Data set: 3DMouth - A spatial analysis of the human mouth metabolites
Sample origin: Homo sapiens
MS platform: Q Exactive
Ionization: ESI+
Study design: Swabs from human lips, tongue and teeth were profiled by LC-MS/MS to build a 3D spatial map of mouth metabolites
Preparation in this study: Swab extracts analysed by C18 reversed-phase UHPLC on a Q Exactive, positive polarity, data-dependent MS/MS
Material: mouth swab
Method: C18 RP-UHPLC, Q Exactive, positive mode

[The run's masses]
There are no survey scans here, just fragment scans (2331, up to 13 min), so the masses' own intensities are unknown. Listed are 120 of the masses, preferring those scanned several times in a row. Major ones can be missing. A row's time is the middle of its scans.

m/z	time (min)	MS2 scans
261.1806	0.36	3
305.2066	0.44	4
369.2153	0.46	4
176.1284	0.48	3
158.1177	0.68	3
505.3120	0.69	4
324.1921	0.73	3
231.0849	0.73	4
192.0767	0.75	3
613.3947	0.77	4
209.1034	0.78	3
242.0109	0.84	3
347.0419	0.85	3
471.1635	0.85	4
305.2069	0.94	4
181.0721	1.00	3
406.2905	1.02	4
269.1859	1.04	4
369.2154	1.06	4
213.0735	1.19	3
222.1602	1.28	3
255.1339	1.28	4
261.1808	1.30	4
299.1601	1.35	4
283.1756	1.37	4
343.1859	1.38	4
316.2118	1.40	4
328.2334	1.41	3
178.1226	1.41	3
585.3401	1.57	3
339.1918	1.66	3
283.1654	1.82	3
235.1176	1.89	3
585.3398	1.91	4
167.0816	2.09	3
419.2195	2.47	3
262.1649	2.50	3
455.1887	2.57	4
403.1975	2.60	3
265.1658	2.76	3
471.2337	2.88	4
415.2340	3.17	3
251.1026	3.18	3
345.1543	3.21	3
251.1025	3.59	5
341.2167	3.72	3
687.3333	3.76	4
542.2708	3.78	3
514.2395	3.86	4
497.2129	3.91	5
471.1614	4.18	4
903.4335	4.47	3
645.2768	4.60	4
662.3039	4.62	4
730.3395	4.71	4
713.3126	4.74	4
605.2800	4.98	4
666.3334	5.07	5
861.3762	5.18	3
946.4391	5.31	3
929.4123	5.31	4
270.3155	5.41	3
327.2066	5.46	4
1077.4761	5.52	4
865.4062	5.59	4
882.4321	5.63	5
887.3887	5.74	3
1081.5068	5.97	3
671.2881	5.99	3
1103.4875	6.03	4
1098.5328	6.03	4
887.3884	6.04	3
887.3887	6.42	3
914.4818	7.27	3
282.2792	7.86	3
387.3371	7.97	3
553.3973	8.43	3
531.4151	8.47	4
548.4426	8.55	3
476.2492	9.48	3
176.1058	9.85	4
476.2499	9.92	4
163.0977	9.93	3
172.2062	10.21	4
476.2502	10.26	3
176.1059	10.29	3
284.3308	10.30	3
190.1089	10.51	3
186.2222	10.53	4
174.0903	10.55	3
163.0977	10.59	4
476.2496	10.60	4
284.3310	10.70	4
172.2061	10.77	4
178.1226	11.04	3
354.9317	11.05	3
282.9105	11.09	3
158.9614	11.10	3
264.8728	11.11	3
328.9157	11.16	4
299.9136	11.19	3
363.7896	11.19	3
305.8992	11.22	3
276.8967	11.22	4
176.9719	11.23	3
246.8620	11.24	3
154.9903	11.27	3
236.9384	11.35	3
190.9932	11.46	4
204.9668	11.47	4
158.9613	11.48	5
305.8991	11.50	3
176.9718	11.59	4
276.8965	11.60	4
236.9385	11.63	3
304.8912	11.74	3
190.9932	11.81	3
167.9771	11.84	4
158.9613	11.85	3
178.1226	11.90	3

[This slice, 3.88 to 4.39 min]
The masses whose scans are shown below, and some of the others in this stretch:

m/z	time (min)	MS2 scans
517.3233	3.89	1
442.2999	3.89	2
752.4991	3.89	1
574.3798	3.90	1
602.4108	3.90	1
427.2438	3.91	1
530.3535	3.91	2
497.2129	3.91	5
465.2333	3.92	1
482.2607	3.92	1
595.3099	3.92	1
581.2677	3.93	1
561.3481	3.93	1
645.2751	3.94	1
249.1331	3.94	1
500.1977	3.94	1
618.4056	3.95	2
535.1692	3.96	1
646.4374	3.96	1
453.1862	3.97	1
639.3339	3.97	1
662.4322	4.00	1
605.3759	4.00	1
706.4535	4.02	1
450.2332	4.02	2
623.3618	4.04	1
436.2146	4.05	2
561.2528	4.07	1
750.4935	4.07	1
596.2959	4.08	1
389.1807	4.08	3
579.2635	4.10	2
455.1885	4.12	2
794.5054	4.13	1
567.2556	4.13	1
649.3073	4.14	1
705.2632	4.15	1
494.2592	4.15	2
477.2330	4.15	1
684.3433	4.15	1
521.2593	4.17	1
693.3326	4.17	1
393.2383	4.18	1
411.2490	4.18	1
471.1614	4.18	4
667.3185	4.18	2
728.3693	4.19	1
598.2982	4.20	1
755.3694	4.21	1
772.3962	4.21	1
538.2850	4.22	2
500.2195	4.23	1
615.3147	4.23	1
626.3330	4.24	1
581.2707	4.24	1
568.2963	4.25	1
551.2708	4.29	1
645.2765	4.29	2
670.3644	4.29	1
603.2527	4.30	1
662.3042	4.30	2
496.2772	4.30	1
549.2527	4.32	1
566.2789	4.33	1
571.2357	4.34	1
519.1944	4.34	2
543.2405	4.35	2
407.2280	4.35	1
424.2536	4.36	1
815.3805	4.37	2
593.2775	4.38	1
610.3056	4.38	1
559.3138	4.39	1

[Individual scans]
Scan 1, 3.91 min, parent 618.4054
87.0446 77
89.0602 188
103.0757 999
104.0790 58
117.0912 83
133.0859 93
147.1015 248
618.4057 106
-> Tentatively C=CCOCCOCCOCCOCCOCCOCCOCCOCCOCCOCCOCCOCCOC (C28H56O13, [M+NH4]+). Estimated probability 0.57. Likely class: Organooxygen compounds.
Candidates for C28H56O13 [M+NH4]+, with the chance of each:
  C=CCOCCOCCOCCOCCOCCOCCOCCOCCOCCOCCOCCOCCOC: 0.57
  COCCOCCOCCOCCOCCOCCOCCOCCOCCOCCOCCOC1CCCCO1: 0.05
  C=COCCCOCCOCCOCCOCCOCCOCCOCCOCCOCCOCCOCCOC: 0.03
  other: 0.35
Peaks:
  87.0446 C4H7O2+
  89.0602 C4H9O2+
  103.0757 C5H11O2+
  117.0912 C6H13O2+
  133.0859 C6H13O3+
  147.1015 C7H15O3+
  618.4057 C28H60NO13+ precursor

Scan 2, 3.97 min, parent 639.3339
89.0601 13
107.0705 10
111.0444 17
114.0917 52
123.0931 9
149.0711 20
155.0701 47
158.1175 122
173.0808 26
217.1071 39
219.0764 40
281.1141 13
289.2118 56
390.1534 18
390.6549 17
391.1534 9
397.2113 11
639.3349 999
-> Elutes with scan 1, and the two masses fit one molecule, C28H56O13, as [M+NH4]+ there and [M+K]+ here. That would make the ion C28H56KO13+.

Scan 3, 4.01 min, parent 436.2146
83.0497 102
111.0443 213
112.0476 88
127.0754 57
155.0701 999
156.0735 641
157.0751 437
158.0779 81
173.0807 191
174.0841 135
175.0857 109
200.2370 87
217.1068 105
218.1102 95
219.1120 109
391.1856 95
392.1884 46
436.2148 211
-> Probably not a sample metabolite as such: magnesium adduct ion, MgC16H34N3O9+. Estimated probability 0.76.

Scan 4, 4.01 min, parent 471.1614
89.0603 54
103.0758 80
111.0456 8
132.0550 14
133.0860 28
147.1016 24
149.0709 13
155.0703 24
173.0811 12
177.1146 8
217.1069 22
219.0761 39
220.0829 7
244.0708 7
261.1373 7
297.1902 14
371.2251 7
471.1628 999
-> By mass alone: 89.0603 C4H9O2+. Often a marker: 89.0603 (polyethylene glycol unit); isomers are possible. Candidate ion formulas, none certain: C20H27N2O11+ 0.13.

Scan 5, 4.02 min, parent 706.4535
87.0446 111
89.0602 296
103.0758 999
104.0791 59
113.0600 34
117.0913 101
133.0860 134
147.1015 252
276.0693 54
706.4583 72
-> Tentative composition C32H68NO15+. Estimated probability 0.78.
Peaks:
  87.0446 C4H7O2+
  89.0602 C4H9O2+
  103.0758 C5H11O2+
  117.0913 C6H13O2+
  133.0860 C6H13O3+
  147.1015 C7H15O3+
  706.4583 C32H68NO15+ precursor

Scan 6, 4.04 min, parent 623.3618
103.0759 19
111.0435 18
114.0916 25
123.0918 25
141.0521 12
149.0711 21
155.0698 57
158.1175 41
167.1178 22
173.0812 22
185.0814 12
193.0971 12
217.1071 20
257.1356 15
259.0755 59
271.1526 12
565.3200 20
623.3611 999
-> Tentative composition C28H56NaO13+. Estimated probability 0.80.
Candidates for C28H56O13 [M+Na]+, with the chance of each:
  C=CCOCCOCCOCCOCCOCCOCCOCCOCCOCCOCCOCCOCCOC: 0.17
  other: 0.83
Peaks:
  103.0759 C5H11O2+
  141.0521 C5H10NaO3+
  185.0814 C9H13O4+
  623.3611 C28H56NaO13+ precursor

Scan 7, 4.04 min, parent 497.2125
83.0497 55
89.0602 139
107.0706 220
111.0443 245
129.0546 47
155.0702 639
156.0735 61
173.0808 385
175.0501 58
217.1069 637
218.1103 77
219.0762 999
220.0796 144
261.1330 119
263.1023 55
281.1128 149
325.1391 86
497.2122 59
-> Probably not a sample metabolite as such: magnesium adduct ion, MgC17H37N4O9S+. Estimated probability 0.82.

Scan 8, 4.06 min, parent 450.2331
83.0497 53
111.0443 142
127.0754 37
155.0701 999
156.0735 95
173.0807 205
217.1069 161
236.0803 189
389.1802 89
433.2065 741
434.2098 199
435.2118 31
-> [M+NH4]+ of C20H32O10, probably 1,4,7,14,17,20-hexaoxacyclohexacosane-8,13,21,26-tetrone, O=C1CCCCC(=O)OCCOCCOC(=O)CCCCC(=O)OCCOCCO1. Estimated probability 0.74. Likely class: Carboxylic acids and derivatives.
Candidates for C20H32O10 [M+NH4]+, with the chance of each:
  1,4,7,14,17,20-hexaoxacyclohexacosane-8,13,21,26-tetrone, O=C1CCCCC(=O)OCCOCCOC(=O)CCCCC(=O)OCCOCCO1: 0.74
  other: 0.26
Peaks:
  83.0497 C5H7O+
  111.0443 C6H7O2+
  217.1069 C10H17O5+
  389.1802 C18H29O9+
  433.2065 C20H33O10+

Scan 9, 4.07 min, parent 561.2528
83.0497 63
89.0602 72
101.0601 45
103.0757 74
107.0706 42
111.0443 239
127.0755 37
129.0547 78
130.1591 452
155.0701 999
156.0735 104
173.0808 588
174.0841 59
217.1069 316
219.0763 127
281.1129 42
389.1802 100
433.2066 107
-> Ion C24H42NaO13+, likely [M+Na]+ of C24H42O13; structure open. This ion alone may not settle the call. Estimated probability 0.80.
Peaks:
  83.0497 C5H7O+
  89.0602 C4H9O2+
  101.0601 C5H9O2+
  103.0757 C5H11O2+
  107.0706 C4H11O3+
  111.0443 C6H7O2+
  129.0547 C6H9O3+

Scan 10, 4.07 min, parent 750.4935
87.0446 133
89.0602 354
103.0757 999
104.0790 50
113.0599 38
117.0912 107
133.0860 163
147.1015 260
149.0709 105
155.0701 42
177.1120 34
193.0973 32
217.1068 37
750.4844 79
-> Tentative composition C34H72NO16+. This scan alone may not settle the call. Estimated probability 0.66.
Candidates for C34H68O16 [M+NH4]+, with the chance of each:
  C=CCOCCOCCOCCOCCOCCOCCOCCOCCOCCOCCOCCOCCOCCOCCOCCOC: 0.27
  other: 0.73
Peaks:
  87.0446 C4H7O2+
  89.0602 C4H9O2+
  103.0757 C5H11O2+
  117.0912 C6H13O2+
  133.0860 C6H13O3+
  147.1015 C7H15O3+
  750.4844 C34H72NO16+ precursor

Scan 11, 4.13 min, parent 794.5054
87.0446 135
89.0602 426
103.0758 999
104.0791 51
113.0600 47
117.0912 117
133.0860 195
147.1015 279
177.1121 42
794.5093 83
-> Tentative composition C36H76NO17+. Estimated probability 0.78.
Candidates for C36H72O17 [M+NH4]+, with the chance of each:
  C=CCOCCOCCOCCOCCOCCOCCOCCOCCOCCOCCOCCOCCOCCOCCOCCOCCOC: 0.39
  C=COCCCOCCOCCOCCOCCOCCOCCOCCOCCOCCOCCOCCOCCOCCOCCOCCOC: 0.06
  other: 0.55
Peaks:
  87.0446 C4H7O2+
  89.0602 C4H9O2+
  103.0758 C5H11O2+
  113.0600 C6H9O2+
  117.0912 C6H13O2+
  133.0860 C6H13O3+
  147.1015 C7H15O3+
  177.1121 C8H17O4+
  794.5093 C36H76NO17+ precursor

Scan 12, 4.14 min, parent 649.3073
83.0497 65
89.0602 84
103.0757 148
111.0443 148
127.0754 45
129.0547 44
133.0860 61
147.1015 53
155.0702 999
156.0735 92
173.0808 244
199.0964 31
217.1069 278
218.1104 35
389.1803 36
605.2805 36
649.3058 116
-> Tentative composition C30H49O15+. Estimated probability 0.66.
Candidates for C30H48O15 [M+H]+, with the chance of each:
  O=C1CCCCC(=O)OCCOCCOC(=O)CCCCC(=O)OCCOCCOC(=O)CCCCC(=O)OCCOCCO1 (in silico): 0.22
  other: 0.78
Peaks:
  83.0497 C5H7O+
  89.0602 C4H9O2+
  103.0757 C5H11O2+
  111.0443 C6H7O2+
  127.0754 C7H11O2+
  129.0547 C6H9O3+
  133.0860 C6H13O3+
  147.1015 C7H15O3+
  217.1069 C10H17O5+
  649.3058 C30H49O15+ precursor

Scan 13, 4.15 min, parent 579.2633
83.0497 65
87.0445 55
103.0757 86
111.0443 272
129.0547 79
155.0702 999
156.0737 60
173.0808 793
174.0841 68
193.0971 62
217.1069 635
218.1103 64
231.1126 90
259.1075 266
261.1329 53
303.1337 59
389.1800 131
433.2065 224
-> Ion C26H43O14+, likely [M+H]+ of C26H42O14; structure open. Estimated probability 0.70.
Candidates for C26H42O14 [M+H]+, with the chance of each:
  O=C(O)CCCCC(=O)OCCOCCOC(=O)CCCCC(=O)OCCOCCOC(=O)CCCCC(=O)O (in silico): 0.18
  other: 0.82
Peaks:
  83.0497 C5H7O+
  87.0445 C4H7O2+
  103.0757 C5H11O2+
  111.0443 C6H7O2+
  129.0547 C6H9O3+
  217.1069 C10H17O5+
  261.1329 C12H21O6+
  389.1800 C18H29O9+
  433.2065 C20H33O10+

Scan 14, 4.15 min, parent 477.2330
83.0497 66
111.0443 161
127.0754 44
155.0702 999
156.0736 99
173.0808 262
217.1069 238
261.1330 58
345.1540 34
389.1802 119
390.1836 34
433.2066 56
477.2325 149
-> Ion C22H37O11+, likely [M+H]+ of C22H36O11; structure open. Estimated probability 0.79.
Candidates for C22H36O11 [M+H]+, with the chance of each:
  O=C1CCCCC(=O)OCCOCCOC(=O)CCCCC(=O)OCCOCCOCCO1 (in silico): 0.20
  other: 0.80
Peaks:
  83.0497 C5H7O+
  111.0443 C6H7O2+
  127.0754 C7H11O2+
  217.1069 C10H17O5+
  261.1330 C12H21O6+
  389.1802 C18H29O9+
  433.2066 C20H33O10+
  477.2325 C22H37O11+ precursor

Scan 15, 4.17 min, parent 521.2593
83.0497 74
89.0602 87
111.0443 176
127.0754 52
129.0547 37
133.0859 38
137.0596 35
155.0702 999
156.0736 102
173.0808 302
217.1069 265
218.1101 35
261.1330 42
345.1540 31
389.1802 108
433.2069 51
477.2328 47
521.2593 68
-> Ion C24H41O12+, likely [M+H]+ of C24H40O12; structure open. Estimated probability 0.77. Likely class: Carboxylic acids and derivatives.
Peaks:
  83.0497 C5H7O+
  89.0602 C4H9O2+
  111.0443 C6H7O2+
  127.0754 C7H11O2+
  217.1069 C10H17O5+
  261.1330 C12H21O6+
  389.1802 C18H29O9+
  433.2069 C20H33O10+
  477.2328 C22H37O11+
  521.2593 C24H41O12+ precursor

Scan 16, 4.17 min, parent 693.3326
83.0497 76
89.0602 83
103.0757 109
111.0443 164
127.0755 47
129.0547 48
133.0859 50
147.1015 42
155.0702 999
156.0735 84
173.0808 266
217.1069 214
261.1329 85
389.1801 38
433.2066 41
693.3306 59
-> Ion C32H53O16+, likely [M+H]+ of C32H52O16; structure open. Estimated probability 0.76.
Peaks:
  83.0497 C5H7O+
  89.0602 C4H9O2+
  103.0757 C5H11O2+
  111.0443 C6H7O2+
  127.0755 C7H11O2+
  129.0547 C6H9O3+
  133.0859 C6H13O3+
  147.1015 C7H15O3+
  217.1069 C10H17O5+
  261.1329 C12H21O6+
  433.2066 C20H33O10+
  693.3306 C32H53O16+ precursor

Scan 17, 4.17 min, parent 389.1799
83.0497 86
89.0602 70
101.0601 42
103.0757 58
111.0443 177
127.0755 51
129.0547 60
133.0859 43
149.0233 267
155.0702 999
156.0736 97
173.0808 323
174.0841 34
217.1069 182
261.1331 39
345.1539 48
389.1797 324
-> Tentative composition C18H29O9+. May be an in-source fragment. Estimated probability 0.85.
Peaks:
  83.0497 C5H7O+
  89.0602 C4H9O2+
  101.0601 C5H9O2+
  103.0757 C5H11O2+
  111.0443 C6H7O2+
  127.0755 C7H11O2+
  129.0547 C6H9O3+
  133.0859 C6H13O3+
  149.0233 C8H5O3+
  217.1069 C10H17O5+
  345.1539 C16H25O8+
  389.1797 C18H29O9+ precursor

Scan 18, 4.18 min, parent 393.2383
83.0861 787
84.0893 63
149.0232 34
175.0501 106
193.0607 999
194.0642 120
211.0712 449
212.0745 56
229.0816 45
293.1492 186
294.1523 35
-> Candidate ion formulas, none certain: C21H33N2O5+ 0.72. The first would be C21H32N2O5 as [M+H]+. If C21H33N2O5+: fragment formulas: 293.1492 C15H21N2O4+, 229.0816 C9H13N2O5+, 211.0712 C9H11N2O4+, 193.0607 C9H9N2O3+, 175.0501 C9H7N2O2+, 83.0861 C6H11+.

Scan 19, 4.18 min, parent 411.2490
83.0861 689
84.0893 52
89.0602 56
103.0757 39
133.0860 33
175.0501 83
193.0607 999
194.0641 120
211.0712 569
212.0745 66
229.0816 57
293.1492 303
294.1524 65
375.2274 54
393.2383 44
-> By mass alone: 89.0602 C4H9O2+, 83.0861 C6H11+.

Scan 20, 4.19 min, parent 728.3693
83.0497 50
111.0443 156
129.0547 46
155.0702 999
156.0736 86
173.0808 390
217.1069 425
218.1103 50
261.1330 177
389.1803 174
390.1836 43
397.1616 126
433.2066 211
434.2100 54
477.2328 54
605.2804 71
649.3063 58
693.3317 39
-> Tentative composition C32H58NO17+. Estimated probability 0.56.
Candidates for C32H54O17 [M+NH4]+, with the chance of each:
  O=C(CCCCC(=O)OCCOCCOC(=O)CCCCC(=O)OCCOCCOC(=O)CCCCC(=O)OCCOCCO)OCCO (in silico): 0.19
  other: 0.81
Peaks:
  83.0497 C5H7O+
  111.0443 C6H7O2+
  129.0547 C6H9O3+
  217.1069 C10H17O5+
  261.1330 C12H21O6+
  433.2066 C20H33O10+
  477.2328 C22H37O11+
  649.3063 C30H49O15+

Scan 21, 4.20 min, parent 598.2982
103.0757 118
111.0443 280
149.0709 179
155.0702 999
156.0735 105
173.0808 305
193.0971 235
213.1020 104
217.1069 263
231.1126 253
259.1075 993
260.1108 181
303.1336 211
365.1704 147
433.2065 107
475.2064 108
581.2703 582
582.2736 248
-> Tentative composition C28H44N3O11+. Estimated probability 0.67.
Peaks:
  103.0757 C5H11O2+
  111.0443 C6H7O2+
  149.0709 C8H9N2O+
  193.0971 C10H13N2O2+
  213.1020 C13H13N2O+
  217.1069 C10H17O5+
  231.1126 C13H15N2O2+
  259.1075 C14H15N2O3+
  303.1336 C16H19N2O4+
  365.1704 C18H25N2O6+
  581.2703 C28H41N2O11+

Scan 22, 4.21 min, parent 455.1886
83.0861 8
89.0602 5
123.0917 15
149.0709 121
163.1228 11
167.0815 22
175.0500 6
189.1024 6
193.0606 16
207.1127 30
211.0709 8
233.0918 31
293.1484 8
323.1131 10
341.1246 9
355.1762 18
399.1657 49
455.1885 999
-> Composition C20H32NaO10+; not identified further. This ion alone may not settle the call.

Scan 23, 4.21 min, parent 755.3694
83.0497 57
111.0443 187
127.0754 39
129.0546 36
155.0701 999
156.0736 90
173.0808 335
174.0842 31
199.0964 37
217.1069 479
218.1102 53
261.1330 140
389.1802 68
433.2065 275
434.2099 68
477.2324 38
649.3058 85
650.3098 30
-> Ion C34H59O18+, likely [M+H]+ of C34H58O18; structure open. Estimated probability 0.72.
Peaks:
  83.0497 C5H7O+
  111.0443 C6H7O2+
  217.1069 C10H17O5+
  261.1330 C12H21O6+
  433.2065 C20H33O10+
  649.3058 C30H49O15+

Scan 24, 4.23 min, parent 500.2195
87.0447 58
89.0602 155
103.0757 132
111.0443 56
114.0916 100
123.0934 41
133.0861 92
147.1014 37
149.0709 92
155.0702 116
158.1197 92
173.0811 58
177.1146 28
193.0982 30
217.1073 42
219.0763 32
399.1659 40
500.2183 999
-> By mass alone: 158.1197 C8H16NO2+, 123.0934 C7H11N2+, 89.0602 C4H9O2+, 87.0447 C4H7O2+. Often a marker: 89.0602 (polyethylene glycol unit); isomers are possible.

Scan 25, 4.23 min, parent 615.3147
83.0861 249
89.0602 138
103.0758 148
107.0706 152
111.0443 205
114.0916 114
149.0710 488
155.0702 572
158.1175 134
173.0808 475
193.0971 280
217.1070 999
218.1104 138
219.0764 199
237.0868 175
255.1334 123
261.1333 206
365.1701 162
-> Tentative composition C29H47N2O12+. Estimated probability 0.54.
Peaks:
  83.0861 C6H11+
  89.0602 C4H9O2+
  103.0758 C5H11O2+
  107.0706 C4H11O3+
  111.0443 C6H7O2+
  114.0916 C6H12NO+
  149.0710 C8H9N2O+
  158.1175 C8H16NO2+
  193.0971 C10H13N2O2+
  217.1070 C10H17O5+
  219.0764 C11H11N2O3+
  237.0868 C11H13N2O4+
  255.1334 C12H19N2O4+
  261.1333 C12H21O6+
  365.1701 C18H25N2O6+

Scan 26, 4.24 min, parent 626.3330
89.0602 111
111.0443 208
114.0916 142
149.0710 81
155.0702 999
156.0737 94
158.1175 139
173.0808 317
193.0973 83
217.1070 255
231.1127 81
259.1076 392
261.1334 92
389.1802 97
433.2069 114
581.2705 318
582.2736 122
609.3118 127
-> Mass differences fit NH3 to 609.3118. By mass alone: 89.0602 C4H9O2+. Candidate ion formulas, none certain: C35H48NO9+ 0.21.

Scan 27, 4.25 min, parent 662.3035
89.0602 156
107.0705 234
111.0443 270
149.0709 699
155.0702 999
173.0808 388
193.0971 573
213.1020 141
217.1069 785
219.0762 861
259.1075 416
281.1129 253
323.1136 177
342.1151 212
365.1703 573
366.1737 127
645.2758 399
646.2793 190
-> Tentative composition C31H44N5O11+. Estimated probability 0.63.
Peaks:
  89.0602 C4H9O2+
  107.0705 C4H11O3+
  111.0443 C6H7O2+
  149.0709 C8H9N2O+
  193.0971 C10H13N2O2+
  213.1020 C13H13N2O+
  219.0762 C11H11N2O3+
  645.2758 C31H41N4O11+

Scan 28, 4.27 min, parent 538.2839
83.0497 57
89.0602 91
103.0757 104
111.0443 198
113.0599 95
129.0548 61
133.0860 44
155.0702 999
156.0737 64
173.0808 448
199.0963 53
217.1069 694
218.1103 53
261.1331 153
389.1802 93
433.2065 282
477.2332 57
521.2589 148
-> Comes out with scan 15, and together they fit one molecule, C24H40O12, as [M+H]+ there and [M+NH4]+ here. The ion is then C24H44NO12+.
Peaks:
  83.0497 C5H7O+
  89.0602 C4H9O2+
  103.0757 C5H11O2+
  111.0443 C6H7O2+
  113.0599 C6H9O2+
  129.0548 C6H9O3+
  133.0860 C6H13O3+
  199.0963 C10H15O4+
  217.1069 C10H17O5+
  261.1331 C12H21O6+
  389.1802 C18H29O9+
  433.2065 C20H33O10+
  477.2332 C22H37O11+
  521.2589 C24H41O12+

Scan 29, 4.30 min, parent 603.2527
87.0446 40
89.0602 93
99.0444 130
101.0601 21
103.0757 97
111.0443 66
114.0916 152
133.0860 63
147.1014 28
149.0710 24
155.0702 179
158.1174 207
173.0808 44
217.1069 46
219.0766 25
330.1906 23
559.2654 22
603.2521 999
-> Mass differences fit CO2 to 559.2654. By mass alone: 89.0602 C4H9O2+, 87.0446 C4H7O2+. Often a marker: 89.0602 (polyethylene glycol unit); isomers are possible.

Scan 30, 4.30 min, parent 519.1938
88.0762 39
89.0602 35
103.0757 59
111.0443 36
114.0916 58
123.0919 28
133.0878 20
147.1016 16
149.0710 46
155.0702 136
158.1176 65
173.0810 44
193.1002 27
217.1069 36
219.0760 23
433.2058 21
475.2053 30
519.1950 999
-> Mass differences fit CO2 to 475.2053. By mass alone: 89.0602 C4H9O2+, 88.0762 C4H10NO+. Often a marker: 89.0602 (polyethylene glycol unit); isomers are possible. Candidate ion formulas, none certain: C20H31N4O12+ 0.10.

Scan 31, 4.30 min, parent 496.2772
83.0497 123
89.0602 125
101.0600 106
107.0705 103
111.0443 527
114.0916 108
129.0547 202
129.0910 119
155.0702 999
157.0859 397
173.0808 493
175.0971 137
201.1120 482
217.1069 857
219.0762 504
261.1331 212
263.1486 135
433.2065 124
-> Tentative composition C22H42NO11+. Estimated probability 0.55.
Peaks:
  83.0497 C5H7O+
  89.0602 C4H9O2+
  101.0600 C5H9O2+
  107.0705 C4H11O3+
  111.0443 C6H7O2+
  129.0547 C6H9O3+
  129.0910 C7H13O2+
  157.0859 C8H13O3+
  175.0971 C8H15O4+
  201.1120 C10H17O4+
  217.1069 C10H17O5+
  261.1331 C12H21O6+
  263.1486 C12H23O6+
  433.2065 C20H33O10+

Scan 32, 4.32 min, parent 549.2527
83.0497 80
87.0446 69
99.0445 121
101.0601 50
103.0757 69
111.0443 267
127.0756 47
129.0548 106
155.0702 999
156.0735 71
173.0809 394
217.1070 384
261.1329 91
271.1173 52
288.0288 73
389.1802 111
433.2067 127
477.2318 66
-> By mass alone: 87.0446 C4H7O2+. Candidate ion formulas, none certain: C20H41N2O15+ 0.10.

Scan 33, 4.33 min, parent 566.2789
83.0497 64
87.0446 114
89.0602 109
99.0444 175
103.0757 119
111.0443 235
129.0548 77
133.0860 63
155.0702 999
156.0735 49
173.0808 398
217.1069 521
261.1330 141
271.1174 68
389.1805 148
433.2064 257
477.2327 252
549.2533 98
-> By mass alone: 89.0602 C4H9O2+, 87.0446 C4H7O2+. Candidate ion formulas, none certain: C32H40NO8+ 0.12; C29H44NO8S+ 0.09.

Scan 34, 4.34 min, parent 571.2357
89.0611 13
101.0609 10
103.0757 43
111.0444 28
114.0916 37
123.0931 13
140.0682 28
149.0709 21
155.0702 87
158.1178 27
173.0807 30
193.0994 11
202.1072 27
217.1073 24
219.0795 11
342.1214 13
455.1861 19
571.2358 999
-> By mass alone: 123.0931 C7H11N2+, 89.0611 C4H9O2+.

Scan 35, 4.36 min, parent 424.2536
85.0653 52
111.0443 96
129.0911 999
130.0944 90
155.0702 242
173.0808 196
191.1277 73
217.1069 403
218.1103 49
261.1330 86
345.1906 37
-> Ion C19H38NO9+, likely [M+NH4]+ of C19H34O9; structure open. Estimated probability 0.87.
Peaks:
  85.0653 C5H9O+
  111.0443 C6H7O2+
  129.0911 C7H13O2+
  191.1277 C9H19O4+
  217.1069 C10H17O5+
  261.1330 C12H21O6+

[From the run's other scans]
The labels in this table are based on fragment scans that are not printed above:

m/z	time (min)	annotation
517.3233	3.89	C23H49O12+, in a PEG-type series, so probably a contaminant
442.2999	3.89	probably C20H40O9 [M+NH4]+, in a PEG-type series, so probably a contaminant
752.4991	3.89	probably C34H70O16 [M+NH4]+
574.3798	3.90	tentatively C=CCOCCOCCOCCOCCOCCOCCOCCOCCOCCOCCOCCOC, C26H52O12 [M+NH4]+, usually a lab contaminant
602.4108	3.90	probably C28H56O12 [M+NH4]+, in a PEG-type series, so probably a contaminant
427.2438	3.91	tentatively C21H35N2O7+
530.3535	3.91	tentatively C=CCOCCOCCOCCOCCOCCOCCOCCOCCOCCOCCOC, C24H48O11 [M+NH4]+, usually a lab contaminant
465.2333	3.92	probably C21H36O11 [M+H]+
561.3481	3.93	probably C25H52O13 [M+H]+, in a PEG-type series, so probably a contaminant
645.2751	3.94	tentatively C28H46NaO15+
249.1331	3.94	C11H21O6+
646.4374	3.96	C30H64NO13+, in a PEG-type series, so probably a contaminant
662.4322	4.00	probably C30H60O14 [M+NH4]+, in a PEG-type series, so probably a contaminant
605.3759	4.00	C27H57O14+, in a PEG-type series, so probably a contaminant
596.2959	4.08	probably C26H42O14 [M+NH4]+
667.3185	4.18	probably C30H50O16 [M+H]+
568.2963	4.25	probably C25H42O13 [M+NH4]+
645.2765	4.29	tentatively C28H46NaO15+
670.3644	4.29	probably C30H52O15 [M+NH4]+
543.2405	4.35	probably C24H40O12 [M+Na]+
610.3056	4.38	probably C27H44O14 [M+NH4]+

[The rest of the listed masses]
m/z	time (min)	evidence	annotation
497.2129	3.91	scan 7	probably a magnesium adduct ion
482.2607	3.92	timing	probably [M+NH4]+ of the molecule that gives 465.2333 (C21H36O11)
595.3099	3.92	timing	probably [M+K]+ of the molecule that gives 574.3798 (tentatively C=CCOCCOCCOCCOCCOCCOCCOCCOCCOCCOCCOCCOC), usually a lab contaminant
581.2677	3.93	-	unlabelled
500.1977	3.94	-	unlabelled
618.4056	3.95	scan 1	tentatively C=CCOCCOCCOCCOCCOCCOCCOCCOCCOCCOCCOCCOCCOC, C28H56O13 [M+NH4]+, usually a lab contaminant
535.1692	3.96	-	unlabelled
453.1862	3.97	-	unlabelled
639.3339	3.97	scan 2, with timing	probably [M+K]+ of the molecule that gives 618.4056 (tentatively C=CCOCCOCCOCCOCCOCCOCCOCCOCCOCCOCCOCCOCCOC), usually a lab contaminant
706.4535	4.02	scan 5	tentatively C32H68NO15+, in a PEG-type series, so probably a contaminant
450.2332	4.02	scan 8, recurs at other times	likely 1,4,7,14,17,20-hexaoxacyclohexacosane-8,13,21,26-tetrone, C20H32O10 [M+NH4]+, usually a lab contaminant (perhaps background, or a peak's tail)
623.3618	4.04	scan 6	tentatively C28H56NaO13+
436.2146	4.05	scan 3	probably a magnesium adduct ion
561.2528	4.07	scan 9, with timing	probably C24H42O13 [M+Na]+, though it may just be [M+H-H2O]+ of the molecule that gives 579.2635 (C26H42O14)
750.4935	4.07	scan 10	tentatively C34H72NO16+
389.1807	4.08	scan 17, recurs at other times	tentatively C18H29O9+ (perhaps background, or a peak's tail)
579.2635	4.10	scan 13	probably C26H42O14 [M+H]+
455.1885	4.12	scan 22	probably C20H32NaO10+
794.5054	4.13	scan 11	tentatively C36H76NO17+, in a PEG-type series, so probably a contaminant
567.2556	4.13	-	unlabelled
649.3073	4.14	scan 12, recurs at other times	tentatively C30H49O15+ (perhaps background, or a peak's tail)
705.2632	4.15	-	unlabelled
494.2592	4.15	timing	probably [M+NH4]+ of the molecule that gives 477.2330 (C22H36O11)
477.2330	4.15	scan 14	probably C22H36O11 [M+H]+
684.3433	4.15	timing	probably [M+NH4]+ of the molecule that gives 667.3185 (C30H50O16)
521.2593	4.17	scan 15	probably C24H40O12 [M+H]+
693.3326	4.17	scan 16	probably C32H52O16 [M+H]+
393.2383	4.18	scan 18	unlabelled
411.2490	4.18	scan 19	unlabelled
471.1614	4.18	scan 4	unlabelled
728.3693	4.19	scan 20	tentatively C32H58NO17+
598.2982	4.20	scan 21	tentatively C28H44N3O11+
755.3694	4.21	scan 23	probably C34H58O18 [M+H]+
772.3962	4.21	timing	probably [M+NH4]+ of the molecule that gives 755.3694 (C34H58O18)
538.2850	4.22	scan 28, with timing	probably [M+NH4]+ of the molecule that gives 521.2593 (C24H40O12)
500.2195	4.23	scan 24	unlabelled
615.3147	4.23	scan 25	tentatively C29H47N2O12+
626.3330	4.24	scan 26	unlabelled
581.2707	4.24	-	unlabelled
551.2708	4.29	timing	probably [M+H]+ of the molecule that gives 568.2963 (C25H42O13)
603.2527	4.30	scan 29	unlabelled
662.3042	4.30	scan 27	tentatively C31H44N5O11+
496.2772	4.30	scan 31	tentatively C22H42NO11+
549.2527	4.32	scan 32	unlabelled
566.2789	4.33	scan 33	unlabelled
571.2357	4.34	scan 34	unlabelled
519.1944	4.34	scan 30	unlabelled
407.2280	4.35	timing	probably [M+H]+ of the molecule that gives 424.2536 (C19H34O9)
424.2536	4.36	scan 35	probably C19H34O9 [M+NH4]+
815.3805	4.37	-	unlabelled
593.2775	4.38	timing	probably [M+H]+ of the molecule that gives 610.3056 (C27H44O14)
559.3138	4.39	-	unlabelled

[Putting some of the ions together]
- At 3.90 min, 2 masses probably come from one molecule, tentatively C=CCOCCOCCOCCOCCOCCOCCOCCOCCOCCOCCOCCOC (C26H52O12), usually a lab contaminant: 574.3798 [M+NH4]+ and 595.3099 [M+K]+.
- At 3.92 min, 2 masses probably come from one molecule, C21H36O11: 465.2333 [M+H]+ and 482.2607 [M+NH4]+.
- At 3.95 min, 2 masses probably come from one molecule, tentatively C=CCOCCOCCOCCOCCOCCOCCOCCOCCOCCOCCOCCOCCOC (C28H56O13), usually a lab contaminant: 618.4056 [M+NH4]+ and 639.3339 [M+K]+.
- At 4.15 min, 2 masses probably come from one molecule, C22H36O11: 477.2330 [M+H]+ and 494.2592 [M+NH4]+.
- At 4.17 min, 2 masses probably come from one molecule, C24H40O12: 521.2593 [M+H]+ and 538.2850 [M+NH4]+.
- At 4.18 min, 2 masses probably come from one molecule, C30H50O16: 667.3185 [M+H]+ and 684.3433 [M+NH4]+.
- At 4.21 min, 2 masses probably come from one molecule, C34H58O18: 755.3694 [M+H]+ and 772.3962 [M+NH4]+.
- At 4.25 min, 2 masses probably come from one molecule, C25H42O13: 568.2963 [M+NH4]+ and 551.2708 [M+H]+.
- At 4.36 min, 2 masses probably come from one molecule, C19H34O9: 424.2536 [M+NH4]+ and 407.2280 [M+H]+.
- At 4.38 min, 2 masses probably come from one molecule, C27H44O14: 610.3056 [M+NH4]+ and 593.2775 [M+H]+.